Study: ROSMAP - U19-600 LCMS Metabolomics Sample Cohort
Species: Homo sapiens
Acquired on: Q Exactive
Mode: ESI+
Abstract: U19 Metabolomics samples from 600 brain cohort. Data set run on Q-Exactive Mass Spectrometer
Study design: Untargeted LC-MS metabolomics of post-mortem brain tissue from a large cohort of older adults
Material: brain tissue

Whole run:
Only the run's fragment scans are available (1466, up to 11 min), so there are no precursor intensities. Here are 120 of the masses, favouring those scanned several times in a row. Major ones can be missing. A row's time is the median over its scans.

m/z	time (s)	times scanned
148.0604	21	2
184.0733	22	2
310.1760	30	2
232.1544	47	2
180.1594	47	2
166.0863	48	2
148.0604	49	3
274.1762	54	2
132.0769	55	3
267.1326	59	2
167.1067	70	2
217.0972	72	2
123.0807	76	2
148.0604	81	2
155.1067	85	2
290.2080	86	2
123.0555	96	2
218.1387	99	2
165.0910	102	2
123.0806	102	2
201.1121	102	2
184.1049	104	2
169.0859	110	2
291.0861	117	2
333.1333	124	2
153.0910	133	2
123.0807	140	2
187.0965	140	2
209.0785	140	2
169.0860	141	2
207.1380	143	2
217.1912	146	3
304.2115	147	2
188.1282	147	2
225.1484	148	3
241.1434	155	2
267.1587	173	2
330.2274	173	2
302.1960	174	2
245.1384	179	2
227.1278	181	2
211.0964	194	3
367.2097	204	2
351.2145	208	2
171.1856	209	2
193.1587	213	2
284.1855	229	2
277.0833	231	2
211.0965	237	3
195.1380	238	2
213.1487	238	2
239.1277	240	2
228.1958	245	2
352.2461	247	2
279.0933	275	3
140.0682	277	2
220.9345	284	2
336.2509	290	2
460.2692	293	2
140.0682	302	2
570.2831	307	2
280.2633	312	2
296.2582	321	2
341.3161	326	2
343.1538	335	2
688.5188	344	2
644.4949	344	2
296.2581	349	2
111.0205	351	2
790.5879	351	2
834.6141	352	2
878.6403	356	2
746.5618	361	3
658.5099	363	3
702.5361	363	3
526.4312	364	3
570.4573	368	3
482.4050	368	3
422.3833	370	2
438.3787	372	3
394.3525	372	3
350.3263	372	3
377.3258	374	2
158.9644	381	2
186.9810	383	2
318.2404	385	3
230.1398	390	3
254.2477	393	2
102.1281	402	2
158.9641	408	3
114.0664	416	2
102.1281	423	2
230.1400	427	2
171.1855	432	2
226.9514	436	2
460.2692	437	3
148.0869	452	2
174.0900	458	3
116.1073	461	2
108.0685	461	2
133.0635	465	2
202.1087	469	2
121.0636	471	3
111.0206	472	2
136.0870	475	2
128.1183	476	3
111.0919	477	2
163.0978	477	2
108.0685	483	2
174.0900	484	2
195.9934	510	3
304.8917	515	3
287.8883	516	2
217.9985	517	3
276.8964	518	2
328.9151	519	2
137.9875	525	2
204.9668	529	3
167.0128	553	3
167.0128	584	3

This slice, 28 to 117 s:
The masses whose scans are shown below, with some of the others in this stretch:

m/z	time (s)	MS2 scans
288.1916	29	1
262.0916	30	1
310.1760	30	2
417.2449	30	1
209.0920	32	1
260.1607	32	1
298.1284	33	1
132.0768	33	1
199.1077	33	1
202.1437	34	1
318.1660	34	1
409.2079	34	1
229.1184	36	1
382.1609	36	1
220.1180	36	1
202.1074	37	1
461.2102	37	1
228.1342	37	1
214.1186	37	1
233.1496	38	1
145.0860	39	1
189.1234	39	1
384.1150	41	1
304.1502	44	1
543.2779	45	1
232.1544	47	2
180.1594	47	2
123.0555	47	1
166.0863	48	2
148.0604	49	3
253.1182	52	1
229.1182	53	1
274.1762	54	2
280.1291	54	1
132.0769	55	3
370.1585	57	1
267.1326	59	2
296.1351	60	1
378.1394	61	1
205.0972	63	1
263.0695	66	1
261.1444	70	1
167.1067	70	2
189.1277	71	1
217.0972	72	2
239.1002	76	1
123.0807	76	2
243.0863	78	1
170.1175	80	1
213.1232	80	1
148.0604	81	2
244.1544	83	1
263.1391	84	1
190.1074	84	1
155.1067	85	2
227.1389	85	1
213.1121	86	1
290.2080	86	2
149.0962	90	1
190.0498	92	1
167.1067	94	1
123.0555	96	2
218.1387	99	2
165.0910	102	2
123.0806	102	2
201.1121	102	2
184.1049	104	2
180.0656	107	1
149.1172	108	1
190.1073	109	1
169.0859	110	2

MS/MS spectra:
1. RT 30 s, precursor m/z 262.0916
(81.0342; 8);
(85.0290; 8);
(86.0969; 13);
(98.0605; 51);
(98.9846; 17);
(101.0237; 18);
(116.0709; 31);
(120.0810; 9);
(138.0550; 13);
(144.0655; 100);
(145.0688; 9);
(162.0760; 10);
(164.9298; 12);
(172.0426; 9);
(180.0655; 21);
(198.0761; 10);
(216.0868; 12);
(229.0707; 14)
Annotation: [M+H]+ of C10H15NO7; best candidate, uncertain: 2-(3-carboxypropanoylamino)hexanedioic acid, O=C(O)CCCC(NC(=O)CCC(=O)O)C(=O)O. Confidence 0.68. Class: Carboxylic acids and derivatives.
Peaks:
m/z 81.0342 C5H5O+ (C5H11NO6 lost)
m/z 85.0290 C4H5O2+ (C6H11NO5 lost)
m/z 86.0969 C5H12N+ (C5H4O7 lost)
m/z 98.0605 C5H8NO+ (C5H8O6 lost)
m/z 101.0237 C4H5O3+ (C6H11NO4 lost)
m/z 116.0709 C5H10NO2+ (C5H6O5 lost)
m/z 120.0810 C8H10N+ (C2H6O7 lost)
m/z 138.0550 C7H8NO2+ (C3H8O5 lost)
m/z 144.0655 C6H10NO3+ (C4H6O4 lost)
m/z 162.0760 C6H12NO4+ (C4H4O3 lost)
m/z 180.0655 C9H10NO3+
m/z 198.0761 C9H12NO4+ (CH2O2 + H2O lost)
m/z 216.0868 C9H14NO5+ (CH2O2 lost)
Candidates for C10H15NO7 [M+H]+, with the chance of each:
2-(3-carboxypropanoylamino)hexanedioic acid, O=C(O)CCCC(NC(=O)CCC(=O)O)C(=O)O, p=0.68
none of these, p=0.32

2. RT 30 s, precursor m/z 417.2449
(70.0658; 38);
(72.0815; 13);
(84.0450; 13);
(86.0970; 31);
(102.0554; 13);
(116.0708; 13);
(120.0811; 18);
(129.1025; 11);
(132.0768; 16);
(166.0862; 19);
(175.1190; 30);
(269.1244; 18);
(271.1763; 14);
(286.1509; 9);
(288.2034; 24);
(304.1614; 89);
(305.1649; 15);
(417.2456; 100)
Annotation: Likely formula C17H32N6O6 ([M+H]+, ion C17H33N6O6+). Confidence 0.95.
Peaks:
m/z 70.0658 C4H8N+
m/z 72.0815 C4H10N+
m/z 84.0450 C4H6NO+
m/z 86.0970 C5H12N+
m/z 102.0554 C4H8NO2+
m/z 116.0708 C5H10NO2+
m/z 120.0811 C8H10N+
m/z 129.1025 C6H13N2O+
m/z 132.0768 C4H10N3O2+
m/z 166.0862 C9H12NO2+
m/z 175.1190 C6H15N4O2+
m/z 269.1244 C11H17N4O4+ (C6H16N2O2 lost)
m/z 271.1763 C12H23N4O3+ (C5H10N2O3 lost)
m/z 286.1509 C11H20N5O4+ (C6H13NO2 lost)
m/z 288.2034 C12H26N5O3+ (C5H7NO3 lost)
m/z 304.1614 C11H22N5O5+ (C6H11NO lost)
m/z 417.2456 precursor

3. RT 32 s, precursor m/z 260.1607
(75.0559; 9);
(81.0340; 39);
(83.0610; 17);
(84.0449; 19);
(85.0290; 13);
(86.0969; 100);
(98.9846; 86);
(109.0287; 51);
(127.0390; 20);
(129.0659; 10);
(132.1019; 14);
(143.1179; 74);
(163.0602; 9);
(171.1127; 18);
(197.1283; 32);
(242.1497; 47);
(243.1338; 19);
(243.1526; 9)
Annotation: Likely formula C11H21N3O4 ([M+H]+, ion C11H22N3O4+). Confidence 0.99.
Peaks:
m/z 75.0559 C2H7N2O+ (C9H15NO3 lost)
m/z 81.0340 C5H5O+ (C6H17N3O3 lost)
m/z 83.0610 C4H7N2+ (C7H15NO4 lost)
m/z 84.0449 C4H6NO+ (C7H16N2O3 lost)
m/z 85.0290 C4H5O2+ (C7H17N3O2 lost)
m/z 86.0969 C5H12N+ (C6H10N2O4 lost)
m/z 109.0287 C6H5O2+
m/z 127.0390 C6H7O3+ (C5H15N3O lost)
m/z 129.0659 C5H9N2O2+ (C6H13NO2 lost)
m/z 132.1019 C6H14NO2+ (C5H8N2O2 lost)
m/z 143.1179 C7H15N2O+ (C4H7NO3 lost)
m/z 171.1127 C8H15N2O2+ (C3H7NO2 lost)
m/z 197.1283 C10H17N2O2+ (CH5NO2 lost)
m/z 242.1497 C11H20N3O3+ (H2O lost)
m/z 243.1338 C11H19N2O4+ (NH3 lost)
Candidates for C11H21N3O4 [M+H]+, with the chance of each:
Gln-Leu, CC(C)CC(NC(=O)C(N)CCC(N)=O)C(=O)O, p=0.15
none of these, p=0.85

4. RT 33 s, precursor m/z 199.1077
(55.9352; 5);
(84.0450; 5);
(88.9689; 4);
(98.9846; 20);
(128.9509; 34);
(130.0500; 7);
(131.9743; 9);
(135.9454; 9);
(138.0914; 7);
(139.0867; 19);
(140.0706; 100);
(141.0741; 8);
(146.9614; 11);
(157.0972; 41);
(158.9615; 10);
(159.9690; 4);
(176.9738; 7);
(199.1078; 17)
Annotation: Likely formula C9H14N2O3 ([M+H]+, ion C9H15N2O3+). Confidence 0.94.
Peaks:
m/z 84.0450 C4H6NO+ (C5H9NO2 lost)
m/z 130.0500 C5H8NO3+ (C4H7N lost)
m/z 138.0914 C8H12NO+ (CH3NO2 lost)
m/z 139.0867 C7H11N2O+ (C2H4O2 lost)
m/z 140.0706 C7H10NO2+ (C2H5NO lost)
m/z 157.0972 C7H13N2O2+ (C2H2O lost)
m/z 199.1078 precursor

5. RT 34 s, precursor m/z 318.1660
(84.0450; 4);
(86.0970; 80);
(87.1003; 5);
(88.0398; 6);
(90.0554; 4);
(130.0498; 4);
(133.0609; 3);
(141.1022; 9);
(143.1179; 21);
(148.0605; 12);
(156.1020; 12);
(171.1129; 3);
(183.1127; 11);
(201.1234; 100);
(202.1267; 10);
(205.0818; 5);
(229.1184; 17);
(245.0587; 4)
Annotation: Likely formula C13H23N3O6 ([M+H]+, ion C13H24N3O6+). Confidence 0.95.
Peaks:
m/z 86.0970 C5H12N+
m/z 88.0398 C3H6NO2+
m/z 90.0554 C3H8NO2+
m/z 141.1022 C7H13N2O+ (C6H11NO5 lost)
m/z 143.1179 C7H15N2O+ (C6H9NO5 lost)
m/z 148.0605 C5H10NO4+ (C8H14N2O2 lost)
m/z 156.1020 C8H14NO2+ (C5H10N2O4 lost)
m/z 183.1127 C9H15N2O2+ (C4H9NO4 lost)
m/z 201.1234 C9H17N2O3+ (C4H7NO3 lost)
m/z 205.0818 C7H13N2O5+ (C6H11NO lost)
m/z 229.1184 C10H17N2O4+ (C3H7NO2 lost)
Candidates for C13H23N3O6 [M+H]+, with the chance of each:
Asp-Ile-Ala, CCC(C)C(NC(=O)C(N)CC(=O)O)C(=O)NC(C)C(=O)O, p=0.12
Asp-Leu-Ala, CC(C)CC(NC(=O)C(N)CC(=O)O)C(=O)NC(C)C(=O)O, p=0.11
none of these, p=0.77

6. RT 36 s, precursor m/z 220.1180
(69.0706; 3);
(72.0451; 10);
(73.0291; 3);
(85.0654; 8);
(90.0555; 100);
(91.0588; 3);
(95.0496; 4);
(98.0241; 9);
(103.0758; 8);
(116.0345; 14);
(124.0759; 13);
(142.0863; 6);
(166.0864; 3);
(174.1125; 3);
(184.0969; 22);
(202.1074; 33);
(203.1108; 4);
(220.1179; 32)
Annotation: [M+H]+ of pantothenic acid (C9H17NO5); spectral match. CC(C)(CO)C(O)C(=O)NCCC(=O)O.
Peaks:
m/z 69.0706 C5H9+ (C4H9NO5 lost)
m/z 72.0451 C3H6NO+ (C6H12O4 lost)
m/z 73.0291 C3H5O2+ (C6H13NO3 lost)
m/z 85.0654 C5H9O+ (C4H9NO4 lost)
m/z 90.0555 C3H8NO2+ (C6H10O3 lost)
m/z 95.0496 C6H7O+
m/z 98.0241 C4H4NO2+
m/z 103.0758 C5H11O2+ (C4H7NO3 lost)
m/z 116.0345 C4H6NO3+ (C5H12O2 lost)
m/z 124.0759 C7H10NO+
m/z 142.0863 C7H12NO2+ (C2H6O3 lost)
m/z 166.0864 C9H12NO2+ (3 H2O lost)
m/z 174.1125 C8H16NO3+ (CH2O2 lost)
m/z 184.0969 C9H14NO3+ (2 H2O lost)
m/z 202.1074 C9H16NO4+ (H2O lost)
m/z 220.1179 precursor

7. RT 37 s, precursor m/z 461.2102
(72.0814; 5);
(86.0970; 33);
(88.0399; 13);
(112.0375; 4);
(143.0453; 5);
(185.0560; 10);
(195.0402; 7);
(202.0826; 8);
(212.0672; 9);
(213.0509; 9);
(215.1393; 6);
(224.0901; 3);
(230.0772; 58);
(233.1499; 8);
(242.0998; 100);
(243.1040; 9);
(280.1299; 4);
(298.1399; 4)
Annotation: Elutes with scan 6, and together they fit one molecule, C9H17NO5, as [M+H]+ there and [2M+Na]+ here. That would make the ion C18H34N2NaO10+.
Peaks:
m/z 72.0814 C4H10N+
m/z 86.0970 C5H12N+
m/z 88.0399 C3H6NO2+
m/z 143.0453 C5H7N2O3+
m/z 185.0560 C7H9N2O4+
m/z 195.0402 C8H7N2O4+
m/z 213.0509 C8H9N2O5+
m/z 215.1393 C10H19N2O3+
m/z 233.1499 C10H21N2O4+
m/z 242.0998 C9H17NNaO5+

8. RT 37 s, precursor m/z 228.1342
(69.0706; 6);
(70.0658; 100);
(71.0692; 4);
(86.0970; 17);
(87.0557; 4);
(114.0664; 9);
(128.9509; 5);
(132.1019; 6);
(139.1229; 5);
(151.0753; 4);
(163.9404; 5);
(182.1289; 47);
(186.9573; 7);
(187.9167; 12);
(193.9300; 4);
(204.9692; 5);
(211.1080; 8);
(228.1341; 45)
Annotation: Likely formula C10H17N3O3 ([M+H]+, ion C10H18N3O3+). Confidence 0.79.
Peaks:
m/z 69.0706 C5H9+ (C5H9N3O3 lost)
m/z 70.0658 C4H8N+ (C6H10N2O3 lost)
m/z 86.0970 C5H12N+ (C5H6N2O3 lost)
m/z 87.0557 C3H7N2O+ (C7H11NO2 lost)
m/z 114.0664 C4H8N3O+ (C6H10O2 lost)
m/z 132.1019 C6H14NO2+ (C4H4N2O lost)
m/z 139.1229 C8H15N2+ (C2H3NO3 lost)
m/z 182.1289 C9H16N3O+ (CH2O2 lost)
m/z 211.1080 C10H15N2O3+ (NH3 lost)
m/z 228.1341 precursor

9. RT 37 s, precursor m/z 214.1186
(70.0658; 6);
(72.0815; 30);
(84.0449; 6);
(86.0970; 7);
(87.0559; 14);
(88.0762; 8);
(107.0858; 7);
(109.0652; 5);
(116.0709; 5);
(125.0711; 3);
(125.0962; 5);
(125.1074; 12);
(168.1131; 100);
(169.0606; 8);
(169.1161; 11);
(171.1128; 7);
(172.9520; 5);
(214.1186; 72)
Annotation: Likely formula C9H15N3O3 ([M+H]+, ion C9H16N3O3+). Confidence 0.90. Class: Carboxylic acids and derivatives.
Peaks:
m/z 70.0658 C4H8N+ (C5H8N2O3 lost)
m/z 72.0815 C4H10N+ (C5H6N2O3 lost)
m/z 84.0449 C4H6NO+ (C5H10N2O2 lost)
m/z 86.0970 C5H12N+ (C4H4N2O3 lost)
m/z 87.0559 C3H7N2O+ (C6H9NO2 lost)
m/z 88.0762 C4H10NO+ (C5H6N2O2 lost)
m/z 107.0858 C8H11+ (CH5N3O3 lost)
m/z 109.0652 C7H9O+ (C2H7N3O2 lost)
m/z 116.0709 C5H10NO2+ (C4H6N2O lost)
m/z 125.0962 C8H13O+ (CH3N3O2 lost)
m/z 125.1074 C7H13N2+ (C2H3NO3 lost)
m/z 168.1131 C8H14N3O+ (CH2O2 lost)
m/z 169.0606 C7H9N2O3+ (C2H7N lost)
m/z 171.1128 C8H15N2O2+ (HNCO lost)
m/z 214.1186 precursor

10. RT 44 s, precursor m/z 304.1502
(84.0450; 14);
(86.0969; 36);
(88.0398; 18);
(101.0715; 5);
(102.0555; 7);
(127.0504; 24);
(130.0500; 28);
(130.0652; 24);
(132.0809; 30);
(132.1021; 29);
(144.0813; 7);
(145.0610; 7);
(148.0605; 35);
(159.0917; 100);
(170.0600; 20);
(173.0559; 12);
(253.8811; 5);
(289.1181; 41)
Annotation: Likely formula C12H21N3O6 ([M+H]+, ion C12H22N3O6+). This scan alone may not settle the call. Confidence 0.93.
Peaks:
m/z 84.0450 C4H6NO+
m/z 86.0969 C5H12N+
m/z 88.0398 C3H6NO2+
m/z 101.0715 C4H9N2O+
m/z 102.0555 C4H8NO2+
m/z 127.0504 C5H7N2O2+ (C7H15NO4 lost)
m/z 130.0500 C5H8NO3+ (C7H14N2O3 lost)
m/z 130.0652 C9H8N+
m/z 132.0809 C9H10N+
m/z 132.1021 C6H14NO2+ (C6H8N2O4 lost)
m/z 144.0813 C10H10N+
m/z 145.0610 C5H9N2O3+ (C7H13NO3 lost)
m/z 148.0605 C5H10NO4+ (C7H12N2O2 lost)
m/z 159.0917 C10H11N2+
m/z 170.0600 C11H8NO+
m/z 173.0559 C6H9N2O4+ (C6H13NO2 lost)
Candidates for C12H21N3O6 [M+H]+, with the chance of each:
Gly-Asp-Ile, CCC(C)C(NC(=O)C(CC(=O)O)NC(=O)CN)C(=O)O, p=0.10
Gly-Asp-Leu, CC(C)CC(NC(=O)C(CC(=O)O)NC(=O)CN)C(=O)O, p=0.06
none of these, p=0.84

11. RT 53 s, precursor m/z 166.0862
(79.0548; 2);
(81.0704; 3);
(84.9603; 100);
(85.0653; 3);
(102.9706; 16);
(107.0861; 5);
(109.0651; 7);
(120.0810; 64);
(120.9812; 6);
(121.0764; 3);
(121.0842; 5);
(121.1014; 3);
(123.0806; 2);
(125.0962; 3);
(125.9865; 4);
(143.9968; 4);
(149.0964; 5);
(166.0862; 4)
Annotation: Likely formula C9H11NO2 ([M+H]+, ion C9H12NO2+). Some main peaks are unassigned, so the spectrum may be mixed.

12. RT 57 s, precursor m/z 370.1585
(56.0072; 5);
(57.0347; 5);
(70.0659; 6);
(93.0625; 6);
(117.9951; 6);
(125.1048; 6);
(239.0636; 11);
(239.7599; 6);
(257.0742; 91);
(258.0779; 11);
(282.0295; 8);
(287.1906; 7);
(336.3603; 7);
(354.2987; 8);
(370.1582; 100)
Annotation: Likely formula C14H25N3O7 ([M+Na]+, ion C14H25N3NaO7+). This scan alone may not settle the call. Confidence 0.89.
Peaks:
m/z 70.0659 C4H8N+
m/z 125.1048 C5H14N2Na+
m/z 239.0636 C8H12N2NaO5+ (C6H13NO2 lost)
m/z 257.0742 C8H14N2NaO6+ (C6H11NO lost)
m/z 370.1582 precursor

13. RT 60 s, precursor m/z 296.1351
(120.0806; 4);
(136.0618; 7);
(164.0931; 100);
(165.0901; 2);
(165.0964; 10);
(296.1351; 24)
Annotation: Tentatively N6,N6-Dimethyladenosine, CN(C)c1ncnc2c1ncn2C1OC(CO)C(O)C1O or a related isomer (C12H17N5O4, [M+H]+). Confidence 0.65.
Peaks:
m/z 136.0618 C5H6N5+ (C7H12O4 lost)
m/z 164.0931 C7H10N5+ (C5H8O4 lost)
m/z 296.1351 precursor

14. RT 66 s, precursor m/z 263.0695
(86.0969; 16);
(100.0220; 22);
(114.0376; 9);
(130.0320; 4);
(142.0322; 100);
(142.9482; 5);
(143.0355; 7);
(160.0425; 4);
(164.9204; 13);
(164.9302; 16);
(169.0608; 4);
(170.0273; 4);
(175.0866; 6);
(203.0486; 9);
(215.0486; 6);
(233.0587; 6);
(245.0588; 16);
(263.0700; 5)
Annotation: Tentative composition C9H15N2O5S+. Confidence 0.80.
Peaks:
m/z 86.0969 C5H12N+ (C4H3NO5S lost)
m/z 100.0220 C4H6NS+ (C5H9NO5 lost)
m/z 114.0376 C5H8NS+ (C4H7NO5 lost)
m/z 142.0322 C6H8NOS+ (C3H7NO4 lost)
m/z 169.0608 C7H9N2O3+ (C2H6O2S lost)
m/z 203.0486 C7H11N2O3S+ (C2H4O2 lost)
m/z 215.0486 C8H11N2O3S+ (CH4O2 lost)
m/z 233.0587 C8H13N2O4S+ (CH2O lost)
m/z 245.0588 C9H13N2O4S+ (H2O lost)
m/z 263.0700 precursor

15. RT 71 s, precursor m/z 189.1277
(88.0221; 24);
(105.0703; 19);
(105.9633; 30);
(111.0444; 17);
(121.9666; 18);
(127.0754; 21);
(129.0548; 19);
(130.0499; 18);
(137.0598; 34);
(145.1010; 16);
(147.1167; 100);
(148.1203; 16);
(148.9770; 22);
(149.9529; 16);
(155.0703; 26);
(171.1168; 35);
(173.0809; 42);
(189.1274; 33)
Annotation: The ion is C13H17O+. This scan alone may not settle the call. Some main peaks are unassigned, so the spectrum may be mixed.

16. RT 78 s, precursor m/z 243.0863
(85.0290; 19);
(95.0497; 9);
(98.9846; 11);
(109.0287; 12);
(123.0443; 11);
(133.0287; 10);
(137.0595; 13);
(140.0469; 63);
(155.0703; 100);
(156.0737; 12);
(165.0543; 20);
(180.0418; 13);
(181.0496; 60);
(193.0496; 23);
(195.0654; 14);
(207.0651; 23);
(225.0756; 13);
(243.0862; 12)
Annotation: Likely formula C11H14O6 ([M+H]+, ion C11H15O6+). Confidence 1.00. Class: Organooxygen compounds.
Peaks:
m/z 85.0290 C4H5O2+ (C7H10O4 lost)
m/z 95.0497 C6H7O+ (C5H8O5 lost)
m/z 109.0287 C6H5O2+ (C5H10O4 lost)
m/z 123.0443 C7H7O2+ (C4H8O4 lost)
m/z 133.0287 C8H5O2+
m/z 137.0595 C8H9O2+ (C3H6O4 lost)
m/z 140.0469 C7H8O3+•
m/z 155.0703 C8H11O3+ (C3H4O3 lost)
m/z 165.0543 C9H9O3+ (C2H6O3 lost)
m/z 180.0418 C9H8O4+•
m/z 181.0496 C9H9O4+ (C2H6O2 lost)
m/z 193.0496 C10H9O4+
m/z 195.0654 C10H11O4+ (CH4O2 lost)
m/z 207.0651 C11H11O4+ (2 H2O lost)
m/z 225.0756 C11H13O5+ (H2O lost)
m/z 243.0862 precursor
Candidates for C11H14O6 [M+H]+, with the chance of each:
2,3-dihydroxy-1-(4-hydroxy-3,5-dimethoxyphenyl)propan-1-one, COc1cc(C(=O)C(O)CO)cc(OC)c1O, p=0.44
none of these, p=0.56

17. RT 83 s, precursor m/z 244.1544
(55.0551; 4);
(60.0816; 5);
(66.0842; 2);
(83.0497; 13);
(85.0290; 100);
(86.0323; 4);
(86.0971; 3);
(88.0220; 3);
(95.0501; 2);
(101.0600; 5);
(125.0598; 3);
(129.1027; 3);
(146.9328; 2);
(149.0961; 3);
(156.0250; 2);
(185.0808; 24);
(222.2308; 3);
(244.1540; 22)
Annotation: C12H22NO4, seen as [M]+: CAR 5:1.
Peaks:
m/z 55.0551 C4H7+ (C8H15NO4 lost)
m/z 60.0816 C3H10N+ (C9H12O4 lost)
m/z 83.0497 C5H7O+ (C7H15NO3 lost)
m/z 85.0290 C4H5O2+ (C8H17NO2 lost)
m/z 101.0600 C5H9O2+ (C7H13NO2 lost)
m/z 185.0808 C9H13O4+ (C3H9N lost)
m/z 244.1540 precursor

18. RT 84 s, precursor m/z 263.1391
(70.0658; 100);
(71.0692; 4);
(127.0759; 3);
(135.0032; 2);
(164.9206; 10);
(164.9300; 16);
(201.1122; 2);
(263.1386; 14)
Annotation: Likely formula C14H18N2O3 ([M+H]+, ion C14H19N2O3+). Confidence 0.98.
Peaks:
m/z 70.0658 C4H8N+ (C10H11NO3 lost)
m/z 263.1386 precursor
Candidates for C14H18N2O3 [M+H]+, with the chance of each:
Prolylyphenylalanine, O=C(O)C(Cc1ccccc1)NC(=O)C1CCCN1, p=0.46
none of these, p=0.54

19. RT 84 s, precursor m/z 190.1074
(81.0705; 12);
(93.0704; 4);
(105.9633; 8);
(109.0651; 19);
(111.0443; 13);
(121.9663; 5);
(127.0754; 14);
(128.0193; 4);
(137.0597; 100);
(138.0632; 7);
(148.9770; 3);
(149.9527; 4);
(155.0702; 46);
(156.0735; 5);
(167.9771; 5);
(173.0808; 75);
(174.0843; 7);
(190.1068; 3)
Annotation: The ion is C8H16NO4+. Confidence 1.00.
Peaks:
m/z 81.0705 C6H9+ (C2H7NO4 lost)
m/z 109.0651 C7H9O+
m/z 111.0443 C6H7O2+
m/z 127.0754 C7H11O2+ (CH5NO2 lost)
m/z 137.0597 C8H9O2+ (2 H2O + NH3 lost)
m/z 155.0702 C8H11O3+ (H2O + NH3 lost)
m/z 173.0808 C8H13O4+ (NH3 lost)
m/z 190.1068 precursor

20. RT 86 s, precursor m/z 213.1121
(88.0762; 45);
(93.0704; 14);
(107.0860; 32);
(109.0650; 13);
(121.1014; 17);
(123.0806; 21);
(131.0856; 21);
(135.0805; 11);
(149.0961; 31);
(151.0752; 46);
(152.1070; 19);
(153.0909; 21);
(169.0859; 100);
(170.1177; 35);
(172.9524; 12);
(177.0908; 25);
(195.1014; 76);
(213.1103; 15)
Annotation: Likely formula C11H16O4 ([M+H]+, ion C11H17O4+). Confidence 0.93.
Peaks:
m/z 93.0704 C7H9+ (C4H8O4 lost)
m/z 107.0860 C8H11+ (C3H6O4 lost)
m/z 109.0650 C7H9O+ (C4H8O3 lost)
m/z 121.1014 C9H13+ (C2H4O4 lost)
m/z 123.0806 C8H11O+ (C3H6O3 lost)
m/z 131.0856 C10H11+
m/z 135.0805 C9H11O+ (C2H6O3 lost)
m/z 149.0961 C10H13O+ (CH2O2 + H2O lost)
m/z 151.0752 C9H11O2+ (C2H6O2 lost)
m/z 153.0909 C9H13O2+ (C2H4O2 lost)
m/z 169.0859 C9H13O3+ (C2H4O lost)
m/z 177.0908 C11H13O2+ (2 H2O lost)
m/z 195.1014 C11H15O3+ (H2O lost)
m/z 213.1103 precursor
Candidates for C11H16O4 [M+H]+, with the chance of each:
Piterrione D, CC(=O)CCC1=C(CC(C)O)C(=O)OC1, p=0.14
6,7-dihydroxy-2-propyl-2,4-octadien-4-olide, CCCC1=CC(=CC(O)C(C)O)OC1=O, p=0.04
none of these, p=0.82

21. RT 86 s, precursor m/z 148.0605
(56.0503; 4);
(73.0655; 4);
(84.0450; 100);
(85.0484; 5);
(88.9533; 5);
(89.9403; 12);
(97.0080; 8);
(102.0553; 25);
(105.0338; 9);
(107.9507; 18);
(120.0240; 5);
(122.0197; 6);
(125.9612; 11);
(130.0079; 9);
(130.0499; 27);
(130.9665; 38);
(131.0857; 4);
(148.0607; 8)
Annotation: [M+H]+ of C5H9NO4: glutamic acid, NC(CCC(=O)O)C(=O)O. Confidence 0.94.
Peaks:
m/z 56.0503 C3H6N+ (C2H4O4 lost)
m/z 73.0655 C4H9O+ (CHNO3 lost)
m/z 84.0450 C4H6NO+ (CH2O2 + H2O lost)
m/z 102.0553 C4H8NO2+ (CH2O2 lost)
m/z 130.0499 C5H8NO3+ (H2O lost)
m/z 148.0607 precursor
Candidates for C5H9NO4 [M+H]+, with the chance of each:
glutamic acid, NC(CCC(=O)O)C(=O)O, p=0.94
none of these, p=0.06

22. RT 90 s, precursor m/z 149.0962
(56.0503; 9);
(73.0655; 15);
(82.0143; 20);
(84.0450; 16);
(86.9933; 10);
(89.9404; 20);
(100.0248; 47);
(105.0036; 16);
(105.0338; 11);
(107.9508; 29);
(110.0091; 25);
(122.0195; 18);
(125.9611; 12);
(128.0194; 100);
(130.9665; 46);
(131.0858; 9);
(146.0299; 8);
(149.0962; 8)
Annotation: Tentative composition C10H13O+. Some main peaks are unassigned, so the spectrum may be mixed.

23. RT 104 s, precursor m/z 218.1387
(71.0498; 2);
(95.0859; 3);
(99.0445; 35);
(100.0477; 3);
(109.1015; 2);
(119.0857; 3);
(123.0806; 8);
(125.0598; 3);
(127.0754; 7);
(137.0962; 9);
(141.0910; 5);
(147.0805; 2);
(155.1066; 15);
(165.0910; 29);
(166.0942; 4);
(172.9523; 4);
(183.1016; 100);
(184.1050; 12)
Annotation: Likely formula C10H16O4 ([M+NH4]+, ion C10H20NO4+). Confidence 0.99.
Peaks:
m/z 99.0445 C5H7O2+ (C5H13NO2 lost)
m/z 123.0806 C8H11O+
m/z 127.0754 C7H11O2+ (C3H9NO2 lost)
m/z 137.0962 C9H13O+
m/z 141.0910 C8H13O2+ (C2H7NO2 lost)
m/z 155.1066 C9H15O2+ (CH5NO2 lost)
m/z 165.0910 C10H13O2+ (2 H2O + NH3 lost)
m/z 183.1016 C10H15O3+ (H2O + NH3 lost)
Candidates for C10H16O4 [M+NH4]+, with the chance of each:
6,9-dioxo-decanoic acid, CC(=O)CCC(=O)CCCCC(=O)O, p=0.18
none of these, p=0.82

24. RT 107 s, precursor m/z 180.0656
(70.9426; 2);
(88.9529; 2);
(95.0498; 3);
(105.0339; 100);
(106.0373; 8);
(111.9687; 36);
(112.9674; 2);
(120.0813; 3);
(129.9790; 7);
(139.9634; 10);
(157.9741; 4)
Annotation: The ion is C9H10NO3+. Confidence 1.00.
Peaks:
m/z 105.0339 C7H5O+ (C2H5NO2 lost)

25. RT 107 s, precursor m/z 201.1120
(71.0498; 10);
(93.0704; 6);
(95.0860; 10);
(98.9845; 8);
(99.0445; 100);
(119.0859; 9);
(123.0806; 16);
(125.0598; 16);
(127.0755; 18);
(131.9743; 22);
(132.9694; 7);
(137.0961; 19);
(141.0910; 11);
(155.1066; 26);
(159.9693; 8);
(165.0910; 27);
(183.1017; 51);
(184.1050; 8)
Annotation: Comes out with scan 23, and together they fit one molecule, C10H16O4, as [M+NH4]+ there and [M+H]+ here. That would make the ion C10H17O4+.
Peaks:
m/z 71.0498 C4H7O+ (C6H10O3 lost)
m/z 93.0704 C7H9+ (C3H8O4 lost)
m/z 95.0860 C7H11+ (C3H6O4 lost)
m/z 99.0445 C5H7O2+ (C5H10O2 lost)
m/z 119.0859 C9H11+
m/z 123.0806 C8H11O+ (C2H6O3 lost)
m/z 125.0598 C7H9O2+ (C3H8O2 lost)
m/z 127.0755 C7H11O2+ (C3H6O2 lost)
m/z 137.0961 C9H13O+ (CH2O2 + H2O lost)
m/z 141.0910 C8H13O2+ (C2H4O2 lost)
m/z 155.1066 C9H15O2+ (CH2O2 lost)
m/z 165.0910 C10H13O2+ (2 H2O lost)
m/z 183.1017 C10H15O3+ (H2O lost)

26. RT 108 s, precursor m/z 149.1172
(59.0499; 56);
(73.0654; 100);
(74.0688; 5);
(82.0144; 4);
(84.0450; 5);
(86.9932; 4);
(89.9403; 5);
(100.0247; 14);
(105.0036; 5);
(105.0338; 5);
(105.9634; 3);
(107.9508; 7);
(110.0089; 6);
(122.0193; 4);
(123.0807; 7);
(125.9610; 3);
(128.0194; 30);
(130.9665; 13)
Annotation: Likely formula C7H16O3 ([M+H]+, ion C7H17O3+). Confidence 0.98.
Peaks:
m/z 59.0499 C3H7O+ (C4H10O2 lost)
m/z 73.0654 C4H9O+ (C3H8O2 lost)

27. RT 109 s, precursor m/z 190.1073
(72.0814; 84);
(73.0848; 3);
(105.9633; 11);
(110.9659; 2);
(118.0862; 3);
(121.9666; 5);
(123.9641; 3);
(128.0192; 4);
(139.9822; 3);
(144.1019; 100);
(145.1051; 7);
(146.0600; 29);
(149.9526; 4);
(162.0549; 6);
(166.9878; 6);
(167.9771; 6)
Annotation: The ion is C8H16NO4+. Confidence 1.00. Class: Carboxylic acids and derivatives.
Peaks:
m/z 72.0814 C4H10N+ (C4H6O4 lost)
m/z 144.1019 C7H14NO2+ (CH2O2 lost)

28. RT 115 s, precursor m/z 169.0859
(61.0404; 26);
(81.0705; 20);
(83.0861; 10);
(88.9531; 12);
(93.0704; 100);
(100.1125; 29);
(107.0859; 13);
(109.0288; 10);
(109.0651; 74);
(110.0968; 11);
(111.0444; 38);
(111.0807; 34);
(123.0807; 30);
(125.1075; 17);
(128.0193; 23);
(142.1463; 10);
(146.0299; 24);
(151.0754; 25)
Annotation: Likely formula C9H12O3 ([M+H]+, ion C9H13O3+). Confidence 0.76.
Peaks:
m/z 81.0705 C6H9+ (C3H4O3 lost)
m/z 83.0861 C6H11+ (C3H2O3 lost)
m/z 93.0704 C7H9+ (C2H4O3 lost)
m/z 107.0859 C8H11+ (CH2O3 lost)
m/z 109.0288 C6H5O2+ (C3H8O lost)
m/z 109.0651 C7H9O+ (C2H4O2 lost)
m/z 111.0444 C6H7O2+ (C3H6O lost)
m/z 111.0807 C7H11O+ (C2H2O2 lost)
m/z 123.0807 C8H11O+ (CH2O2 lost)
m/z 151.0754 C9H11O2+ (H2O lost)
Candidates for C9H12O3 [M+H]+, with the chance of each:
methylhexahydrophthalic anhydride, CC12CCCCC1C(=O)OC2=O, p=0.18
CC12CCC(=O)C1CC(=O)OC2, p=0.17
methyl 6-oxobicyclo[3.2.0]heptane-1-carboxylate, COC(=O)C12CCCC1C(=O)C2, p=0.10
none of these, p=0.55

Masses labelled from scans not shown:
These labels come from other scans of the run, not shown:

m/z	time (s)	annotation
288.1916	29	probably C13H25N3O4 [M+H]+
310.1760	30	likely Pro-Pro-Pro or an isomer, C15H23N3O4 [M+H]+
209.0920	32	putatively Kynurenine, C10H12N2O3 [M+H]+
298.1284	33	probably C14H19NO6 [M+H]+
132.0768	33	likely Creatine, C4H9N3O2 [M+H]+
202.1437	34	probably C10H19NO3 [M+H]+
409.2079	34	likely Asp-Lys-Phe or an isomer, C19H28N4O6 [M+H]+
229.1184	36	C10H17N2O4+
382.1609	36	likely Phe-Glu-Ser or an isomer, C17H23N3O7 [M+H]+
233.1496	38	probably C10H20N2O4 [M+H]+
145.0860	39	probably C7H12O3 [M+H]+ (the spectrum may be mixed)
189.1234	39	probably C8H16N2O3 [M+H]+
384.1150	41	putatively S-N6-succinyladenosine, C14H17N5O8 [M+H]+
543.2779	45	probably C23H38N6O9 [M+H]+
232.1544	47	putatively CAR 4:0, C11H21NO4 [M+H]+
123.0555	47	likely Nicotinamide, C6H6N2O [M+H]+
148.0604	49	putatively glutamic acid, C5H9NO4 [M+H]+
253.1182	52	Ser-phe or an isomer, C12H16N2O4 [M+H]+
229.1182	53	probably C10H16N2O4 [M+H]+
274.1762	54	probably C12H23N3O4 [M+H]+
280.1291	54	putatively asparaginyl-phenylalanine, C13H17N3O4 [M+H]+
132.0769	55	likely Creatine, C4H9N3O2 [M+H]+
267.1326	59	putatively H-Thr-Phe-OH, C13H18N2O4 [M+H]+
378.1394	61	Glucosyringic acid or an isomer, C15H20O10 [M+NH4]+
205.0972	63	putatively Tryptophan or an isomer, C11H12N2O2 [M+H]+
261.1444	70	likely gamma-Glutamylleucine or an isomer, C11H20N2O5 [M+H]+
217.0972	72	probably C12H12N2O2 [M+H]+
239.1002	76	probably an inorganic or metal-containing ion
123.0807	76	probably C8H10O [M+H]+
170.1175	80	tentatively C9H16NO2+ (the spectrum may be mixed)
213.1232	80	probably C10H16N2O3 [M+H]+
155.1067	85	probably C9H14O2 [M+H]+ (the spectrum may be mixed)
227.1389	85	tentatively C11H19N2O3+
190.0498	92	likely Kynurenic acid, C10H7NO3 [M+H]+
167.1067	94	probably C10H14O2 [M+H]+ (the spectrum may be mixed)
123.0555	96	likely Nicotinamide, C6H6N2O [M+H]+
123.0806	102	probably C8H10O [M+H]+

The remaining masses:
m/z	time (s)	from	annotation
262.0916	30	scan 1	tentatively 2-(3-carboxypropanoylamino)hexanedioic acid, C10H15NO7 [M+H]+
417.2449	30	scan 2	probably C17H32N6O6 [M+H]+
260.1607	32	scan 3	probably C11H21N3O4 [M+H]+
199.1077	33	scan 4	probably C9H14N2O3 [M+H]+
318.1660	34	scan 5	probably C13H23N3O6 [M+H]+
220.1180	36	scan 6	putatively pantothenic acid, C9H17NO5 [M+H]+
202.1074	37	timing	probably [M+H-H2O]+ of the molecule that gives 220.1180 (putatively pantothenic acid)
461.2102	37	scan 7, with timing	probably [2M+Na]+ of the molecule that gives 220.1180 (putatively pantothenic acid)
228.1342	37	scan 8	probably C10H17N3O3 [M+H]+
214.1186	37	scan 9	probably C9H15N3O3 [M+H]+
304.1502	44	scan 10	probably C12H21N3O6 [M+H]+
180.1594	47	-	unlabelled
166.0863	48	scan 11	probably C9H11NO2 [M+H]+ (the spectrum may be mixed)
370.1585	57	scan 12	probably C14H25N3O7 [M+Na]+
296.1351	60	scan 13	tentatively N6,N6-Dimethyladenosine or an isomer, C12H17N5O4 [M+H]+
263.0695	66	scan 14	tentatively C9H15N2O5S+
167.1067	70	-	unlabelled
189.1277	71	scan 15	probably C13H17O+ (the spectrum may be mixed)
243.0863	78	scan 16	probably C11H14O6 [M+H]+
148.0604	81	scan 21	glutamic acid, C5H9NO4 [M+H]+
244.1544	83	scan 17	putatively CAR 5:1, C12H22NO4 [M]+
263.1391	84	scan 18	probably C14H18N2O3 [M+H]+
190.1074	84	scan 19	C8H16NO4+
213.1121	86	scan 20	probably C11H16O4 [M+H]+
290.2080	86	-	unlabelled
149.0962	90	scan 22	tentatively C10H13O+ (the spectrum may be mixed)
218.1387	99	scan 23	probably C10H16O4 [M+NH4]+
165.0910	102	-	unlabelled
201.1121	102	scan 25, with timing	probably [M+H]+ of the molecule that gives 218.1387 (C10H16O4)
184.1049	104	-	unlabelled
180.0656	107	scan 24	C9H10NO3+
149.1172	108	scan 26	probably C7H16O3 [M+H]+
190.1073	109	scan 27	C8H16NO4+
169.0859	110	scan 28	probably C9H12O3 [M+H]+

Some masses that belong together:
- At 36 s, 3 masses probably come from one molecule, putatively pantothenic acid (C9H17NO5): 220.1180 [M+H]+, 202.1074 [M+H-H2O]+ and 461.2102 [2M+Na]+.
- At 99 s, 2 masses probably come from one molecule, C10H16O4: 218.1387 [M+NH4]+ and 201.1121 [M+H]+.